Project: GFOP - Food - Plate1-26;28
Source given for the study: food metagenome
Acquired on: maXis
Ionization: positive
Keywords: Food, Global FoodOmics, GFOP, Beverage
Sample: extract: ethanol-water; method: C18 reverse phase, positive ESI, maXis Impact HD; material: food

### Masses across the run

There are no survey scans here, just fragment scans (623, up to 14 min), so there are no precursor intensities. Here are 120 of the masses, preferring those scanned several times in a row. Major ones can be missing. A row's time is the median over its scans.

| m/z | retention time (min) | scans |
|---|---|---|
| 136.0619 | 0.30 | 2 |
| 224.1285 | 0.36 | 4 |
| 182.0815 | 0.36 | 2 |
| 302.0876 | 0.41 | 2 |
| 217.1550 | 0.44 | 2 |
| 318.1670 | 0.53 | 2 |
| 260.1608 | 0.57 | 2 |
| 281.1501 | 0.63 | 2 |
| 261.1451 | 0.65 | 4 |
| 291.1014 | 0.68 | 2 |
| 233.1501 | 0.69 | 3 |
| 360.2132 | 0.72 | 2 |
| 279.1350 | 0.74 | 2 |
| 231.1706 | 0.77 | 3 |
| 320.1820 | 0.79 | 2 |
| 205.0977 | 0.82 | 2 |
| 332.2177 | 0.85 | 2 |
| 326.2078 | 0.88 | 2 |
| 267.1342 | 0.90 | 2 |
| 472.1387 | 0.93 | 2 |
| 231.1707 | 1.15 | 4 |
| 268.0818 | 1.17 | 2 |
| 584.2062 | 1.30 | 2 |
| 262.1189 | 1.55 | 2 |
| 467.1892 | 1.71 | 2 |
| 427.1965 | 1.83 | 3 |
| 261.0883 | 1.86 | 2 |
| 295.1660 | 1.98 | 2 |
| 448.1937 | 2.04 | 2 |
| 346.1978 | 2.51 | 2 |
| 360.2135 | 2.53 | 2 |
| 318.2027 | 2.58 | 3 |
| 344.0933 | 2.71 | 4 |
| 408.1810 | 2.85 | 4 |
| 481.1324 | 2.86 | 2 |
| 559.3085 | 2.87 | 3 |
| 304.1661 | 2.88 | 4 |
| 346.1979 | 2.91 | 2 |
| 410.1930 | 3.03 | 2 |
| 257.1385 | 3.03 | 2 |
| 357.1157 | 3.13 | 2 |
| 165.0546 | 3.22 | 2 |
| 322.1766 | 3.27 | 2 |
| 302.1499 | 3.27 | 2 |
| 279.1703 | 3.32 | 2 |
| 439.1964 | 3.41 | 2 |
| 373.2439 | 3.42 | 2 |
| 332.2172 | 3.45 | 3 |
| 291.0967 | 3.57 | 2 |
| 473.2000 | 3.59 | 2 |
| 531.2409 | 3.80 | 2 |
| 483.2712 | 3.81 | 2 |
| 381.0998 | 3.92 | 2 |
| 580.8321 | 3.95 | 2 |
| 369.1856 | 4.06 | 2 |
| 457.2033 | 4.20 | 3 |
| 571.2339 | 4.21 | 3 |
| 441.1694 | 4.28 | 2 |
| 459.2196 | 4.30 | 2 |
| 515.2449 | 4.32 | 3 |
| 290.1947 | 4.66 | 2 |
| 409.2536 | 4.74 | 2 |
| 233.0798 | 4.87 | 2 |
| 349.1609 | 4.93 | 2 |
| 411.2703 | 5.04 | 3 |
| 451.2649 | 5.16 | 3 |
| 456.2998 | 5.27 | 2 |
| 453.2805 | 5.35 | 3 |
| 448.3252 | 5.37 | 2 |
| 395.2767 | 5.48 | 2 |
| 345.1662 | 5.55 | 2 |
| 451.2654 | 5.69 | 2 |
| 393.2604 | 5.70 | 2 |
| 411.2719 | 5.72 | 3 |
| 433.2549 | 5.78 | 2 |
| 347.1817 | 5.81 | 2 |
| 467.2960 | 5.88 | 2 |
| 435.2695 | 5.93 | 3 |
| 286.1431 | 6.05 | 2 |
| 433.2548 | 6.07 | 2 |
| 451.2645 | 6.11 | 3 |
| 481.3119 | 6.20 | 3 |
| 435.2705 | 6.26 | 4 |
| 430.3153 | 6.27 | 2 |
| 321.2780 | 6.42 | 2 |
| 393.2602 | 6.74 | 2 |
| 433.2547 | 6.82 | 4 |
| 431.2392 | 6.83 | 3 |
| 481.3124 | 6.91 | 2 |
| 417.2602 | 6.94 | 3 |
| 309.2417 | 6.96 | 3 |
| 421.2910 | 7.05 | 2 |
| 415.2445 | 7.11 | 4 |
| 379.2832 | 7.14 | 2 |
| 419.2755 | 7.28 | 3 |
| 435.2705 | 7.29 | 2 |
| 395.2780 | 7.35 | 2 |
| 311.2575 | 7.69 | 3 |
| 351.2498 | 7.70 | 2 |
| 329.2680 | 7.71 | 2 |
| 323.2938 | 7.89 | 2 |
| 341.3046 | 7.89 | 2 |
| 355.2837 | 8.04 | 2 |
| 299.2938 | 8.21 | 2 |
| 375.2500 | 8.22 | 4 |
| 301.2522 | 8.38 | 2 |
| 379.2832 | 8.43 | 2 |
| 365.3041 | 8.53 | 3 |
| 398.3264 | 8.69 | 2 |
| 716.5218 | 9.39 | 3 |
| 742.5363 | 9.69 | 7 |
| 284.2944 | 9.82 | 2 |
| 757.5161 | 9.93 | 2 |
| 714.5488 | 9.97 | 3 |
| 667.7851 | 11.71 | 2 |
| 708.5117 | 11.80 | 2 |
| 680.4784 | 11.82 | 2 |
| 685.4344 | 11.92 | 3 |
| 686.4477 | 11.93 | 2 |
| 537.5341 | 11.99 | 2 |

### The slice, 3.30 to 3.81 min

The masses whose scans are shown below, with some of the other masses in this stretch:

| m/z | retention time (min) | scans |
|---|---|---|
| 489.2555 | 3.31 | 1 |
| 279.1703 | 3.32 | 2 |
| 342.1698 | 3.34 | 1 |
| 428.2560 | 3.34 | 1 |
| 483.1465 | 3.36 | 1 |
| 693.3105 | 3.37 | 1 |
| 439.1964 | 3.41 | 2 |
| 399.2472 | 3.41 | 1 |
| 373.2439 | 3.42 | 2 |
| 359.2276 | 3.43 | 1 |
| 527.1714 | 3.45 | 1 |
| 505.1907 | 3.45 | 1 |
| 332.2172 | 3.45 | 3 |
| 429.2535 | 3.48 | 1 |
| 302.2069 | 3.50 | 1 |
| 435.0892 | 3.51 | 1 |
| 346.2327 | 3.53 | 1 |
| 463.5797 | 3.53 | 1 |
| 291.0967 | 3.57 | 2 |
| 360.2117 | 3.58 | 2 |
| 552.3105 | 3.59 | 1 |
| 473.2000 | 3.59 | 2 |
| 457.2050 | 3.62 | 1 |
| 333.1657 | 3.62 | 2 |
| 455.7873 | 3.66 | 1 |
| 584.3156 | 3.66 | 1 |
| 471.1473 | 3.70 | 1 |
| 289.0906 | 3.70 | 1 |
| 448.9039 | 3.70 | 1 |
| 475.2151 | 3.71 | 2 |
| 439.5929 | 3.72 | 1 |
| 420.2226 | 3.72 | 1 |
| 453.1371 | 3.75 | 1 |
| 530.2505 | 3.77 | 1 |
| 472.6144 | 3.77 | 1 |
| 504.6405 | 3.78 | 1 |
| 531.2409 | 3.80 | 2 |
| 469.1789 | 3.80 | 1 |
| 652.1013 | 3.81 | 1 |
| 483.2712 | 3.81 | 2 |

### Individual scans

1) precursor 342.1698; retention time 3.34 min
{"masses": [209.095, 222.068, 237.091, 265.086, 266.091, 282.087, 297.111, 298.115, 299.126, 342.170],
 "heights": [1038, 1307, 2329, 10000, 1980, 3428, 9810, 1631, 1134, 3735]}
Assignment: Composition C20H24NO4+; not identified further. Likely class: Aporphines.
Fragment ions: m/z 342.170 C20H24NO4+ precursor; m/z 299.126 C18H19O4+; m/z 297.111 C18H17O4+; m/z 265.086 C17H13O3+; m/z 237.091 C16H13O2+; m/z 209.095 C15H13O+

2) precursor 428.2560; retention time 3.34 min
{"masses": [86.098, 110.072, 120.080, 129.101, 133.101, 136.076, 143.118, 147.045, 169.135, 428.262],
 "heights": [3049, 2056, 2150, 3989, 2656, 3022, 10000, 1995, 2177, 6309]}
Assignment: Small ions: 86.098 C5H12N+. Ranked ion formulas (unconfirmed): C21H38N3O4S+ 0.44; C24H34N3O4+ 0.14. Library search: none.

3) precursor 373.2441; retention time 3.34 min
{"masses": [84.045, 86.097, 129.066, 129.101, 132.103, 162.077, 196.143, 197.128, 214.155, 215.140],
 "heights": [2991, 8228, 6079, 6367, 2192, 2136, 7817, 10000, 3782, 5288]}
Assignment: C17H33N4O5+; most likely C17H32N4O5 as [M+H]+. No structure assigned.
Fragment ions: m/z 215.140 C10H19N2O3+; m/z 214.155 C10H20N3O2+; m/z 197.128 C10H17N2O2+; m/z 196.143 C10H18N3O+; m/z 162.077 C6H12NO4+; m/z 132.103 C6H14NO2+; m/z 129.101 C6H13N2O+; m/z 129.066 C5H9N2O2+; m/z 86.097 C5H12N+; m/z 84.045 C4H6NO+

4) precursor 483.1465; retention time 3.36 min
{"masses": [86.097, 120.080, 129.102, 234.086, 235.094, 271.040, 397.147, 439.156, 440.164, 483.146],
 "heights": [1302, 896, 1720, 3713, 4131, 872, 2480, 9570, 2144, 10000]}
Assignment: Neutral losses: CO2 to 439.156, C3H2O3 to 397.147. Small ions: 86.097 C5H12N+. No formula scored well. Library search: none.

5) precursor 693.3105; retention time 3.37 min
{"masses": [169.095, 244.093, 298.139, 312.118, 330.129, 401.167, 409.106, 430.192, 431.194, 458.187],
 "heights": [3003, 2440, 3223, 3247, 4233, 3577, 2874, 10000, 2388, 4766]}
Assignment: No formula scored well. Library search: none.

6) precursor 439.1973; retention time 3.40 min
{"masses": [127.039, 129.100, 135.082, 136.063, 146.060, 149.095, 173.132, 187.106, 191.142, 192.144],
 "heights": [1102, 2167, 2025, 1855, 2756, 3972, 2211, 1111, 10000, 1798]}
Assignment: No formula scored well. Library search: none.

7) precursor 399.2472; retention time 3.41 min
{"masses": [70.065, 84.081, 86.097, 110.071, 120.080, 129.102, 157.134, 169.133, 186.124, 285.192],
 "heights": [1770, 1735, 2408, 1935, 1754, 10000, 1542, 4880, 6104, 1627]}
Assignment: Small ions: 86.097 C5H12N+, 84.081 C5H10N+, 70.065 C4H8N+. Often a marker: 86.097 (leucine or isoleucine immonium), 84.081 (lysine or pipecolate immonium), 70.065 (proline immonium); isomers are possible. Ranked ion formulas (unconfirmed): C20H35N2O6+ 0.11. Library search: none.

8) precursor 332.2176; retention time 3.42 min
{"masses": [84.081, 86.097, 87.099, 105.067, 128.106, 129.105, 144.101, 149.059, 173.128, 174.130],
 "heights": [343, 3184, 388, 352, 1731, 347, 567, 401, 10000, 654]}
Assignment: C15H30N3O5+; most likely C15H29N3O5 as [M+H]+. No structure assigned. Likely class: Carboxylic acids and derivatives.
Fragment ions: m/z 173.128 C8H17N2O2+; m/z 149.059 C9H9O2+; m/z 144.101 C7H14NO2+; m/z 128.106 C7H14NO+; m/z 86.097 C5H12N+
Possible structures for C15H29N3O5 [M+H]+ (probability): Ser-Ile-Ile, CCC(C)C(NC(=O)C(NC(=O)C(N)CO)C(C)CC)C(=O)O (16%); Ser-Ile-Leu, CCC(C)C(NC(=O)C(N)CO)C(=O)NC(CC(C)C)C(=O)O (10%); Ser-Leu-Leu, CC(C)CC(NC(=O)C(CC(C)C)NC(=O)C(N)CO)C(=O)O (4%); Ser-Leu-Ile, CCC(C)C(NC(=O)C(CC(C)C)NC(=O)C(N)CO)C(=O)O (4%); other (66%)

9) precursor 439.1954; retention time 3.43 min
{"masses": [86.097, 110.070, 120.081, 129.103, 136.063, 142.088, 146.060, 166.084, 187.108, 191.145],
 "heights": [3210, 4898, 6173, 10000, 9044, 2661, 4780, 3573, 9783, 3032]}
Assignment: C21H28N4NaO5+; most likely C21H28N4O5 as [M+Na]+. No structure assigned. Another ion of the same compound would help confirm this.
Fragment ions: m/z 191.145 C13H19O+; m/z 146.060 C9H8NO+; m/z 142.088 C7H12NO2+; m/z 129.103 C6H13N2O+; m/z 120.081 C8H10N+; m/z 86.097 C5H12N+

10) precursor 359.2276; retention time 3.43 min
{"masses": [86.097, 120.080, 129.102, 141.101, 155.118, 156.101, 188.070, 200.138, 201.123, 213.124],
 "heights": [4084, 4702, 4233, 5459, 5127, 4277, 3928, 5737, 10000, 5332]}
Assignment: Tentatively Asn-Ile-Leu, CCC(C)C(NC(=O)C(N)CC(N)=O)C(=O)NC(CC(C)C)C(=O)O or a related isomer (C16H30N4O5, [M+H]+).
Fragment ions: m/z 213.124 C10H17N2O3+; m/z 201.123 C9H17N2O3+; m/z 200.138 C9H18N3O2+; m/z 188.070 C11H10NO2+; m/z 155.118 C8H15N2O+; m/z 141.101 C7H13N2O+; m/z 129.102 C6H13N2O+; m/z 120.080 C8H10N+; m/z 86.097 C5H12N+

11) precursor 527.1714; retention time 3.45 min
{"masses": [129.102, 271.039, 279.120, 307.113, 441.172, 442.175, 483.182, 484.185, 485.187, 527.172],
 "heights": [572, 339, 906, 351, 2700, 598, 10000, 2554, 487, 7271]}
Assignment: C22H32NaO13+; most likely C22H32O13 as [M+Na]+. No structure assigned.
Fragment ions: m/z 527.172 C22H32NaO13+ precursor; m/z 483.182 C21H32NaO11+; m/z 441.172 C19H30NaO10+

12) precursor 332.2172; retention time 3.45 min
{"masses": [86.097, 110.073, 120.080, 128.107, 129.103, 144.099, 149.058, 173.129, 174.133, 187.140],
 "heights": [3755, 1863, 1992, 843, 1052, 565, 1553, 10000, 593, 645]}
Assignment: C15H30N3O5+; most likely C15H29N3O5 as [M+H]+. No structure assigned. A better scan would help confirm this.
Fragment ions: m/z 173.129 C8H17N2O2+; m/z 129.103 C6H13N2O+; m/z 128.107 C7H14NO+; m/z 120.080 C8H10N+; m/z 86.097 C5H12N+
Possible structures for C15H29N3O5 [M+H]+ (probability): Ile-Ser-Ile, CCC(C)C(N)C(=O)NC(CO)C(=O)NC(C(=O)O)C(C)CC (9%); Leu-Ser-Leu, CC(C)CC(N)C(=O)NC(CO)C(=O)NC(CC(C)C)C(=O)O (5%); Ile-Ser-Leu, CCC(C)C(N)C(=O)NC(CO)C(=O)NC(CC(C)C)C(=O)O (4%); Leu-Ser-Ile, CCC(C)C(NC(=O)C(CO)NC(=O)C(N)CC(C)C)C(=O)O (3%); other (79%)

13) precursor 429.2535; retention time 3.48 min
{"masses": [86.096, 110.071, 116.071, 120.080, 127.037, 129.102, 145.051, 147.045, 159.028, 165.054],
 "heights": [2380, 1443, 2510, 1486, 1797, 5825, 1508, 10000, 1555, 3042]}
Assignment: Small ions: 116.071 C5H10NO2+, 86.096 C5H12N+. Often a marker: 86.096 (leucine or isoleucine immonium); isomers are possible. No formula scored well. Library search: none.

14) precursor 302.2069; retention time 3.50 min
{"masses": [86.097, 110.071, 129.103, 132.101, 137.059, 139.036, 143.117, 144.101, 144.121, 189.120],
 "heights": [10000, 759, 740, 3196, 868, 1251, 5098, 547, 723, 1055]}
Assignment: C14H28N3O4+; most likely C14H27N3O4 as [M+H]+. No structure assigned.
Fragment ions: m/z 144.101 C7H14NO2+; m/z 143.117 C7H15N2O+; m/z 137.059 C8H9O2+; m/z 132.101 C6H14NO2+; m/z 129.103 C6H13N2O+; m/z 110.071 C5H8N3+; m/z 86.097 C5H12N+

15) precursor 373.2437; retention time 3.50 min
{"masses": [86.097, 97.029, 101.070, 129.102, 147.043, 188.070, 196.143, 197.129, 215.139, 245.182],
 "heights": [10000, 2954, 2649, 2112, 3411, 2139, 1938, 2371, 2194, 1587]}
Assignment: C17H33N4O5+; most likely C17H32N4O5 as [M+H]+. No structure assigned. A better scan would help confirm this.
Fragment ions: m/z 215.139 C10H19N2O3+; m/z 197.129 C10H17N2O2+; m/z 196.143 C10H18N3O+; m/z 188.070 C11H10NO2+; m/z 147.043 C9H7O2+; m/z 129.102 C6H13N2O+; m/z 101.070 C4H9N2O+; m/z 97.029 C5H5O2+; m/z 86.097 C5H12N+

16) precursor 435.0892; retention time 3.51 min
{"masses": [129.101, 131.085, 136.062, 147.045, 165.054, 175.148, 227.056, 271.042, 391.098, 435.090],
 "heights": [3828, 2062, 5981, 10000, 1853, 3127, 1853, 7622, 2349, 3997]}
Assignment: Neutral losses: CO2 to 391.098. Ranked ion formulas (unconfirmed): C15H19N2O13+ 0.09. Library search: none.

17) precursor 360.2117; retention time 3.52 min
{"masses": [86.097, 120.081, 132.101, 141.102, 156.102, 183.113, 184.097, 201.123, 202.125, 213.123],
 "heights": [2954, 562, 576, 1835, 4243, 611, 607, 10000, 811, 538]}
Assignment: C16H30N3O6+; most likely C16H29N3O6 as [M+H]+. No structure assigned. Likely class: Polypeptides.
Fragment ions: m/z 213.123 C10H17N2O3+; m/z 201.123 C9H17N2O3+; m/z 184.097 C9H14NO3+; m/z 183.113 C9H15N2O2+; m/z 156.102 C8H14NO2+; m/z 141.102 C7H13N2O+; m/z 132.101 C6H14NO2+; m/z 120.081 C8H10N+; m/z 86.097 C5H12N+
Possible structures for C16H29N3O6 [M+H]+ (probability): Asp-Ile-Ile, CCC(C)C(NC(=O)C(NC(=O)C(N)CC(=O)O)C(C)CC)C(=O)O (11%); Asp-Leu-Ile, CCC(C)C(NC(=O)C(CC(C)C)NC(=O)C(N)CC(=O)O)C(=O)O (8%); Asp-Leu-Leu, CC(C)CC(NC(=O)C(CC(C)C)NC(=O)C(N)CC(=O)O)C(=O)O (7%); Asp-Ile-Leu, CCC(C)C(NC(=O)C(N)CC(=O)O)C(=O)NC(CC(C)C)C(=O)O (7%); other (67%)

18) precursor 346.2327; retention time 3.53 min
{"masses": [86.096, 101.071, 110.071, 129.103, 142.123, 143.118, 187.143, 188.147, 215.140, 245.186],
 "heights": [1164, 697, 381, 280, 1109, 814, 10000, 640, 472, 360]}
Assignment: C16H32N3O5+; most likely C16H31N3O5 as [M+H]+. No structure assigned. Likely class: Polypeptides.
Fragment ions: m/z 215.140 C10H19N2O3+; m/z 187.143 C9H19N2O2+; m/z 143.118 C7H15N2O+; m/z 142.123 C8H16NO+; m/z 101.071 C4H9N2O+; m/z 86.096 C5H12N+
Possible structures for C16H31N3O5 [M+H]+ (probability): Thr-Ile-Leu, CCC(C)C(NC(=O)C(N)C(C)O)C(=O)NC(CC(C)C)C(=O)O (10%); Thr-Ile-Ile, CCC(C)C(NC(=O)C(NC(=O)C(N)C(C)O)C(C)CC)C(=O)O (8%); Thr-Leu-Ile, CCC(C)C(NC(=O)C(CC(C)C)NC(=O)C(N)C(C)O)C(=O)O (5%); Thr-Leu-Leu, CC(C)CC(NC(=O)C(CC(C)C)NC(=O)C(N)C(C)O)C(=O)O (4%); other (73%)

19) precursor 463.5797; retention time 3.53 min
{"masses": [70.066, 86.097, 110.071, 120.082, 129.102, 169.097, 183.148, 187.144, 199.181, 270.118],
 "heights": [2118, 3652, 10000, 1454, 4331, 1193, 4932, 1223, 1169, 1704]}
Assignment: Small ions: 86.097 C5H12N+, 70.066 C4H8N+. Often a marker: 86.097 (leucine or isoleucine immonium), 70.066 (proline immonium); isomers are possible. No formula scored well. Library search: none.

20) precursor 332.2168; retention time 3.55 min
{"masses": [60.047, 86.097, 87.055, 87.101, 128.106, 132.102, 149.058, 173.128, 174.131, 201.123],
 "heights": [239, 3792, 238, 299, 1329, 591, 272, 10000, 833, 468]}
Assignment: C15H30N3O5+; most likely C15H29N3O5 as [M+H]+. No structure assigned. Likely class: Carboxylic acids and derivatives.
Fragment ions: m/z 201.123 C9H17N2O3+; m/z 173.128 C8H17N2O2+; m/z 132.102 C6H14NO2+; m/z 128.106 C7H14NO+; m/z 86.097 C5H12N+
Possible structures for C15H29N3O5 [M+H]+ (probability): Ser-Ile-Ile, CCC(C)C(NC(=O)C(NC(=O)C(N)CO)C(C)CC)C(=O)O (16%); Ser-Ile-Leu, CCC(C)C(NC(=O)C(N)CO)C(=O)NC(CC(C)C)C(=O)O (10%); Ser-Leu-Leu, CC(C)CC(NC(=O)C(CC(C)C)NC(=O)C(N)CO)C(=O)O (4%); Ser-Leu-Ile, CCC(C)C(NC(=O)C(CC(C)C)NC(=O)C(N)CO)C(=O)O (4%); other (66%)

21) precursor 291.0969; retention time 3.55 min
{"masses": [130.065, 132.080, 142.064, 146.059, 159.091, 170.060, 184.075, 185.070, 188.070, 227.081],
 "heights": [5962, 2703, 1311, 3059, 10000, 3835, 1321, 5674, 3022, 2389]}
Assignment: Tentatively Malonyltryptophan, O=C(O)CC(=O)NC(Cc1c[nH]c2ccccc12)C(=O)O (C14H14N2O5, [M+H]+). Likely class: Carboxylic acids and derivatives.
Fragment ions: m/z 227.081 C13H11N2O2+; m/z 188.070 C11H10NO2+; m/z 185.070 C11H9N2O+; m/z 184.075 C12H10NO+; m/z 170.060 C11H8NO+; m/z 159.091 C10H11N2+; m/z 146.059 C9H8NO+; m/z 142.064 C10H8N+; m/z 132.080 C9H10N+; m/z 130.065 C9H8N+
Possible structures for C14H14N2O5 [M+H]+ (probability): Malonyltryptophan, O=C(O)CC(=O)NC(Cc1c[nH]c2ccccc12)C(=O)O (67%); other (33%)

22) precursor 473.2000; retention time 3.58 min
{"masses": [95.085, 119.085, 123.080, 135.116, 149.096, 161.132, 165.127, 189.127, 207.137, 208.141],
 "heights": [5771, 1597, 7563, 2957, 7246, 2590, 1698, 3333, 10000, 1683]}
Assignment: Composition C22H33O11+; not identified further.
Fragment ions: m/z 207.137 C13H19O2+; m/z 189.127 C13H17O+; m/z 165.127 C11H17O+; m/z 161.132 C12H17+; m/z 149.096 C10H13O+; m/z 135.116 C10H15+; m/z 123.080 C8H11O+; m/z 119.085 C9H11+; m/z 95.085 C7H11+

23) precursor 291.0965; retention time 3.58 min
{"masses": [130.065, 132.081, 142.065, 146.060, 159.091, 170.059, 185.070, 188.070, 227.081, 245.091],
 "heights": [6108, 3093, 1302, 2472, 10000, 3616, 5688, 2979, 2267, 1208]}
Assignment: Tentatively Malonyltryptophan, O=C(O)CC(=O)NC(Cc1c[nH]c2ccccc12)C(=O)O (C14H14N2O5, [M+H]+). Likely class: Carboxylic acids and derivatives.
Fragment ions: m/z 245.091 C13H13N2O3+; m/z 227.081 C13H11N2O2+; m/z 188.070 C11H10NO2+; m/z 185.070 C11H9N2O+; m/z 170.059 C11H8NO+; m/z 159.091 C10H11N2+; m/z 146.060 C9H8NO+; m/z 142.065 C10H8N+; m/z 132.081 C9H10N+; m/z 130.065 C9H8N+
Possible structures for C14H14N2O5 [M+H]+ (probability): Malonyltryptophan, O=C(O)CC(=O)NC(Cc1c[nH]c2ccccc12)C(=O)O (67%); other (33%)

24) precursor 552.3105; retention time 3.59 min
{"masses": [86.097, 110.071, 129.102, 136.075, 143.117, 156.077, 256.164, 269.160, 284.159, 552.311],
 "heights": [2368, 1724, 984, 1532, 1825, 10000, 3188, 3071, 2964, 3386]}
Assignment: Composition C25H42N7O7+; not identified further. Likely class: Polypeptides.
Fragment ions: m/z 552.311 C25H42N7O7+ precursor; m/z 256.164 C12H22N3O3+; m/z 156.077 C6H10N3O2+; m/z 143.117 C7H15N2O+; m/z 136.075 C8H10NO+; m/z 129.102 C6H13N2O+; m/z 110.071 C5H8N3+; m/z 86.097 C5H12N+

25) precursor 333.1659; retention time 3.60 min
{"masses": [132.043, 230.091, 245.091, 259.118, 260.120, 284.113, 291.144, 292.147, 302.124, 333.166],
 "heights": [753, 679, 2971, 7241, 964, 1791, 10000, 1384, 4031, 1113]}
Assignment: C15H21N6O3+; most likely C15H20N6O3 as [M+H]+. No structure assigned.
Fragment ions: m/z 333.166 C15H21N6O3+ precursor; m/z 302.124 C14H16N5O3+; m/z 291.144 C14H19N4O3+; m/z 284.113 C14H14N5O2+; m/z 259.118 C13H15N4O2+; m/z 245.091 C13H13N2O3+; m/z 230.091 C12H12N3O2+

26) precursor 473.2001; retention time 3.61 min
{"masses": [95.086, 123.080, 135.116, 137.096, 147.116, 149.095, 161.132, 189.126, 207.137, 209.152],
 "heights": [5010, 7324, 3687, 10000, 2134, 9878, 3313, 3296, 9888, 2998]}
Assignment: Neutral losses: C12H20O10 to 149.095. Small ions: 95.086 C7H11+. No formula scored well. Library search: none.

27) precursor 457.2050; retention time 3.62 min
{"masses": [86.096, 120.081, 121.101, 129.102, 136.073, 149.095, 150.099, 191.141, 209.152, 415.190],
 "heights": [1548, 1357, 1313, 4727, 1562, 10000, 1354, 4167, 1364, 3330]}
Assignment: Small ions: 120.081 C8H10N+, 86.096 C5H12N+. Often a marker: 86.096 (leucine or isoleucine immonium); isomers are possible. No formula scored well. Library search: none.

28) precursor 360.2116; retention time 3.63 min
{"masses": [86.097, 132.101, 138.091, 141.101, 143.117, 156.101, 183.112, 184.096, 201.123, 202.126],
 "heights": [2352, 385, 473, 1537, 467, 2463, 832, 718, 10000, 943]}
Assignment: C16H30N3O6+; most likely C16H29N3O6 as [M+H]+. No structure assigned. Likely class: Polypeptides.
Fragment ions: m/z 201.123 C9H17N2O3+; m/z 184.096 C9H14NO3+; m/z 183.112 C9H15N2O2+; m/z 156.101 C8H14NO2+; m/z 143.117 C7H15N2O+; m/z 141.101 C7H13N2O+; m/z 138.091 C8H12NO+; m/z 86.097 C5H12N+
Possible structures for C16H29N3O6 [M+H]+ (probability): Asp-Ile-Ile, CCC(C)C(NC(=O)C(NC(=O)C(N)CC(=O)O)C(C)CC)C(=O)O (11%); Asp-Leu-Ile, CCC(C)C(NC(=O)C(CC(C)C)NC(=O)C(N)CC(=O)O)C(=O)O (8%); Asp-Leu-Leu, CC(C)CC(NC(=O)C(CC(C)C)NC(=O)C(N)CC(=O)O)C(=O)O (7%); Asp-Ile-Leu, CCC(C)C(NC(=O)C(N)CC(=O)O)C(=O)NC(CC(C)C)C(=O)O (7%); other (67%)

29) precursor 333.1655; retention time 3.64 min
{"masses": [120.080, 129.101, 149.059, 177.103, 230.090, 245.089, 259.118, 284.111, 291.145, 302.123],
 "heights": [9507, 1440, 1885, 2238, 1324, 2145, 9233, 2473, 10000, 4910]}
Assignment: Ion formula probably C15H21N6O3+.
Fragment ions: m/z 302.123 C14H16N5O3+; m/z 291.145 C14H19N4O3+; m/z 284.111 C14H14N5O2+; m/z 259.118 C13H15N4O2+; m/z 177.103 C10H13N2O+; m/z 149.059 C9H9O2+; m/z 120.080 C8H10N+

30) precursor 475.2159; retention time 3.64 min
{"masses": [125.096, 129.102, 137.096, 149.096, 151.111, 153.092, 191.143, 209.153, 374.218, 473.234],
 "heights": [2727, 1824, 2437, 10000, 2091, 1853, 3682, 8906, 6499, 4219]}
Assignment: Neutral losses: C12H20O10 to 151.111. No formula scored well. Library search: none.

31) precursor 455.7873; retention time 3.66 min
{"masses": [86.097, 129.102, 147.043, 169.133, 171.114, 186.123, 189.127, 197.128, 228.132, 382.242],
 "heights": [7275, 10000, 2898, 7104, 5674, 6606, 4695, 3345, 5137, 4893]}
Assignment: Small ions: 86.097 C5H12N+. Often a marker: 86.097 (leucine or isoleucine immonium); isomers are possible. No formula scored well. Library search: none.

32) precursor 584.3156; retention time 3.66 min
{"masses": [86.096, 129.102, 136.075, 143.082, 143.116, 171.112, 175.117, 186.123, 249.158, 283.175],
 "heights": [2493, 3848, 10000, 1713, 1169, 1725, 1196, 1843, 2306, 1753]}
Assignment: Small ions: 86.096 C5H12N+. Often a marker: 86.096 (leucine or isoleucine immonium); isomers are possible. No formula scored well. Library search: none.

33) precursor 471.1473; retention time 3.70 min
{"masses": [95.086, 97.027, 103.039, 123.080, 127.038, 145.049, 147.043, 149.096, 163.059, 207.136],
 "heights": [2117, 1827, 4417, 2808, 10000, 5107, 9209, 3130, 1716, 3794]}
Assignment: Neutral losses: C12H20O10 to 147.043. Small ions: 103.039 C4H7O3+. No formula scored well. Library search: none.

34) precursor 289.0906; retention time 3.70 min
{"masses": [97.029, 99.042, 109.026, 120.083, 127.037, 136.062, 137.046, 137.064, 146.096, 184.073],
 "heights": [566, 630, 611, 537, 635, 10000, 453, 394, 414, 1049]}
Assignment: Tentatively tubercidin, Nc1ncnc2c1ccn2C1OC(CO)C(O)C1O (C11H14N4O4, [M+Na]+).
Fragment ions: m/z 146.096 C10H12N+; m/z 137.046 C5H5N4O+; m/z 136.062 C4H10NO4+; m/z 127.037 C4H8NaO3+; m/z 109.026 C4H6NaO2+; m/z 99.042 C3H8NaO2+; m/z 97.029 C5H5O2+
Possible structures for C11H14N4O4 [M+Na]+ (probability): tubercidin, Nc1ncnc2c1ccn2C1OC(CO)C(O)C1O (56%); other (44%)

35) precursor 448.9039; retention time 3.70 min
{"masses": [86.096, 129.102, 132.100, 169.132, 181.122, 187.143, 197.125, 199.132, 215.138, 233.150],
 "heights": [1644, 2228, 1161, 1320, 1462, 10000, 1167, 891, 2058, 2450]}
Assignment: Small ions: 86.096 C5H12N+. Often a marker: 86.096 (leucine or isoleucine immonium); isomers are possible. No formula scored well. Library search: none.

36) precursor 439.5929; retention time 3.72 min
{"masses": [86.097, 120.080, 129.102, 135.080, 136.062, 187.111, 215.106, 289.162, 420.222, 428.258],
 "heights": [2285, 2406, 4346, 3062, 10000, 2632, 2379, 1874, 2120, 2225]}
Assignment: Small ions: 86.097 C5H12N+. Often a marker: 86.097 (leucine or isoleucine immonium); isomers are possible. No formula scored well. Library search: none.

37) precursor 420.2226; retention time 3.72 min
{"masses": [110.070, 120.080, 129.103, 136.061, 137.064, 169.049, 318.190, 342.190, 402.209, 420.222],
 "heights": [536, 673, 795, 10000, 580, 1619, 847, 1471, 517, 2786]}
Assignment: C19H34NO9+; most likely C19H33NO9 as [M+H]+. No structure assigned. Likely class: Fatty Acyls. A better scan would help confirm this.
Fragment ions: m/z 420.222 C19H34NO9+ precursor; m/z 402.209 C19H32NO8+; m/z 342.190 C17H28NO6+; m/z 318.190 C15H28NO6+; m/z 169.049 C8H9O4+; m/z 136.061 C4H10NO4+; m/z 120.080 C8H10N+

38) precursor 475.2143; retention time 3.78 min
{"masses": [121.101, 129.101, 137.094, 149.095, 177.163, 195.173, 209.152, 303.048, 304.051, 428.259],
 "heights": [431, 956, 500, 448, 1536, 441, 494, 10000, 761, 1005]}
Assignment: Ion formula probably C22H35O11+. A better scan would help confirm this. Some main peaks are unassigned, so the spectrum may be mixed.

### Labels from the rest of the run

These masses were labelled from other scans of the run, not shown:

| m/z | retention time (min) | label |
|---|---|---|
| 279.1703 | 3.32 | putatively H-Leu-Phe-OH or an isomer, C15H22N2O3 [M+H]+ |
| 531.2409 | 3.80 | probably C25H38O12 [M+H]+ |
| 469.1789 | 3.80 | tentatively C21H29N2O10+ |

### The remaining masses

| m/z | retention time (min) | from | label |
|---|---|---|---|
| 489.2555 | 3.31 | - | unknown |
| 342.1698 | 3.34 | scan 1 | C20H24NO4+ |
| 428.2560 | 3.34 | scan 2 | unknown |
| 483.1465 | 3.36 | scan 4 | unknown |
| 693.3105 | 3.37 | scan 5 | unknown |
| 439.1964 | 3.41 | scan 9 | probably C21H28N4O5 [M+Na]+ |
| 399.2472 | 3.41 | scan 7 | unknown |
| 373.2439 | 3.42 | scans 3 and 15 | probably C17H32N4O5 [M+H]+ |
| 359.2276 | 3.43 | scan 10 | tentatively Asn-Ile-Leu or an isomer, C16H30N4O5 [M+H]+ |
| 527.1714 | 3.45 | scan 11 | probably C22H32O13 [M+Na]+ |
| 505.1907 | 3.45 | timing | probably [M+H]+ of the molecule that gives 527.1714 (C22H32O13) |
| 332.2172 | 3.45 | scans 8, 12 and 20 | probably C15H29N3O5 [M+H]+ |
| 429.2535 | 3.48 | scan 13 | unknown |
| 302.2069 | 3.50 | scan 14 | probably C14H27N3O4 [M+H]+ |
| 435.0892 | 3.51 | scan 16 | unknown |
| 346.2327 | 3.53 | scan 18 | probably C16H31N3O5 [M+H]+ |
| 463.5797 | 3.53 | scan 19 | unknown |
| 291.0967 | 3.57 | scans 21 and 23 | tentatively Malonyltryptophan, C14H14N2O5 [M+H]+ |
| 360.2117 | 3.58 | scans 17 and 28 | probably C16H29N3O6 [M+H]+ |
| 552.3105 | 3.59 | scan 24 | C25H42N7O7+ |
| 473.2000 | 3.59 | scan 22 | C22H33O11+ |
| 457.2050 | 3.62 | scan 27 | unknown |
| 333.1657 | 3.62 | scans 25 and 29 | probably C15H20N6O3 [M+H]+ |
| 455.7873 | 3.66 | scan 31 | unknown |
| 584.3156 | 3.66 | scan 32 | unknown |
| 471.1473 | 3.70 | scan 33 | unknown |
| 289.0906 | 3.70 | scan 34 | tentatively tubercidin, C11H14N4O4 [M+Na]+ |
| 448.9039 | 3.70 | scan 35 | unknown |
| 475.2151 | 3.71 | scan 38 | tentatively C22H35O11+ (the spectrum may be mixed) |
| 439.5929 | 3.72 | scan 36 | unknown |
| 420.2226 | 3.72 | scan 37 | probably C19H33NO9 [M+H]+ |
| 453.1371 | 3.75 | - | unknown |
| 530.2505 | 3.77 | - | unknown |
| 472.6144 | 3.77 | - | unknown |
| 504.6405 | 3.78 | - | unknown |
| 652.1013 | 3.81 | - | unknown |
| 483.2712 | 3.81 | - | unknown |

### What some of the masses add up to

- At 3.45 min, 2 masses probably come from one molecule, C22H32O13: 527.1714 [M+Na]+ and 505.1907 [M+H]+.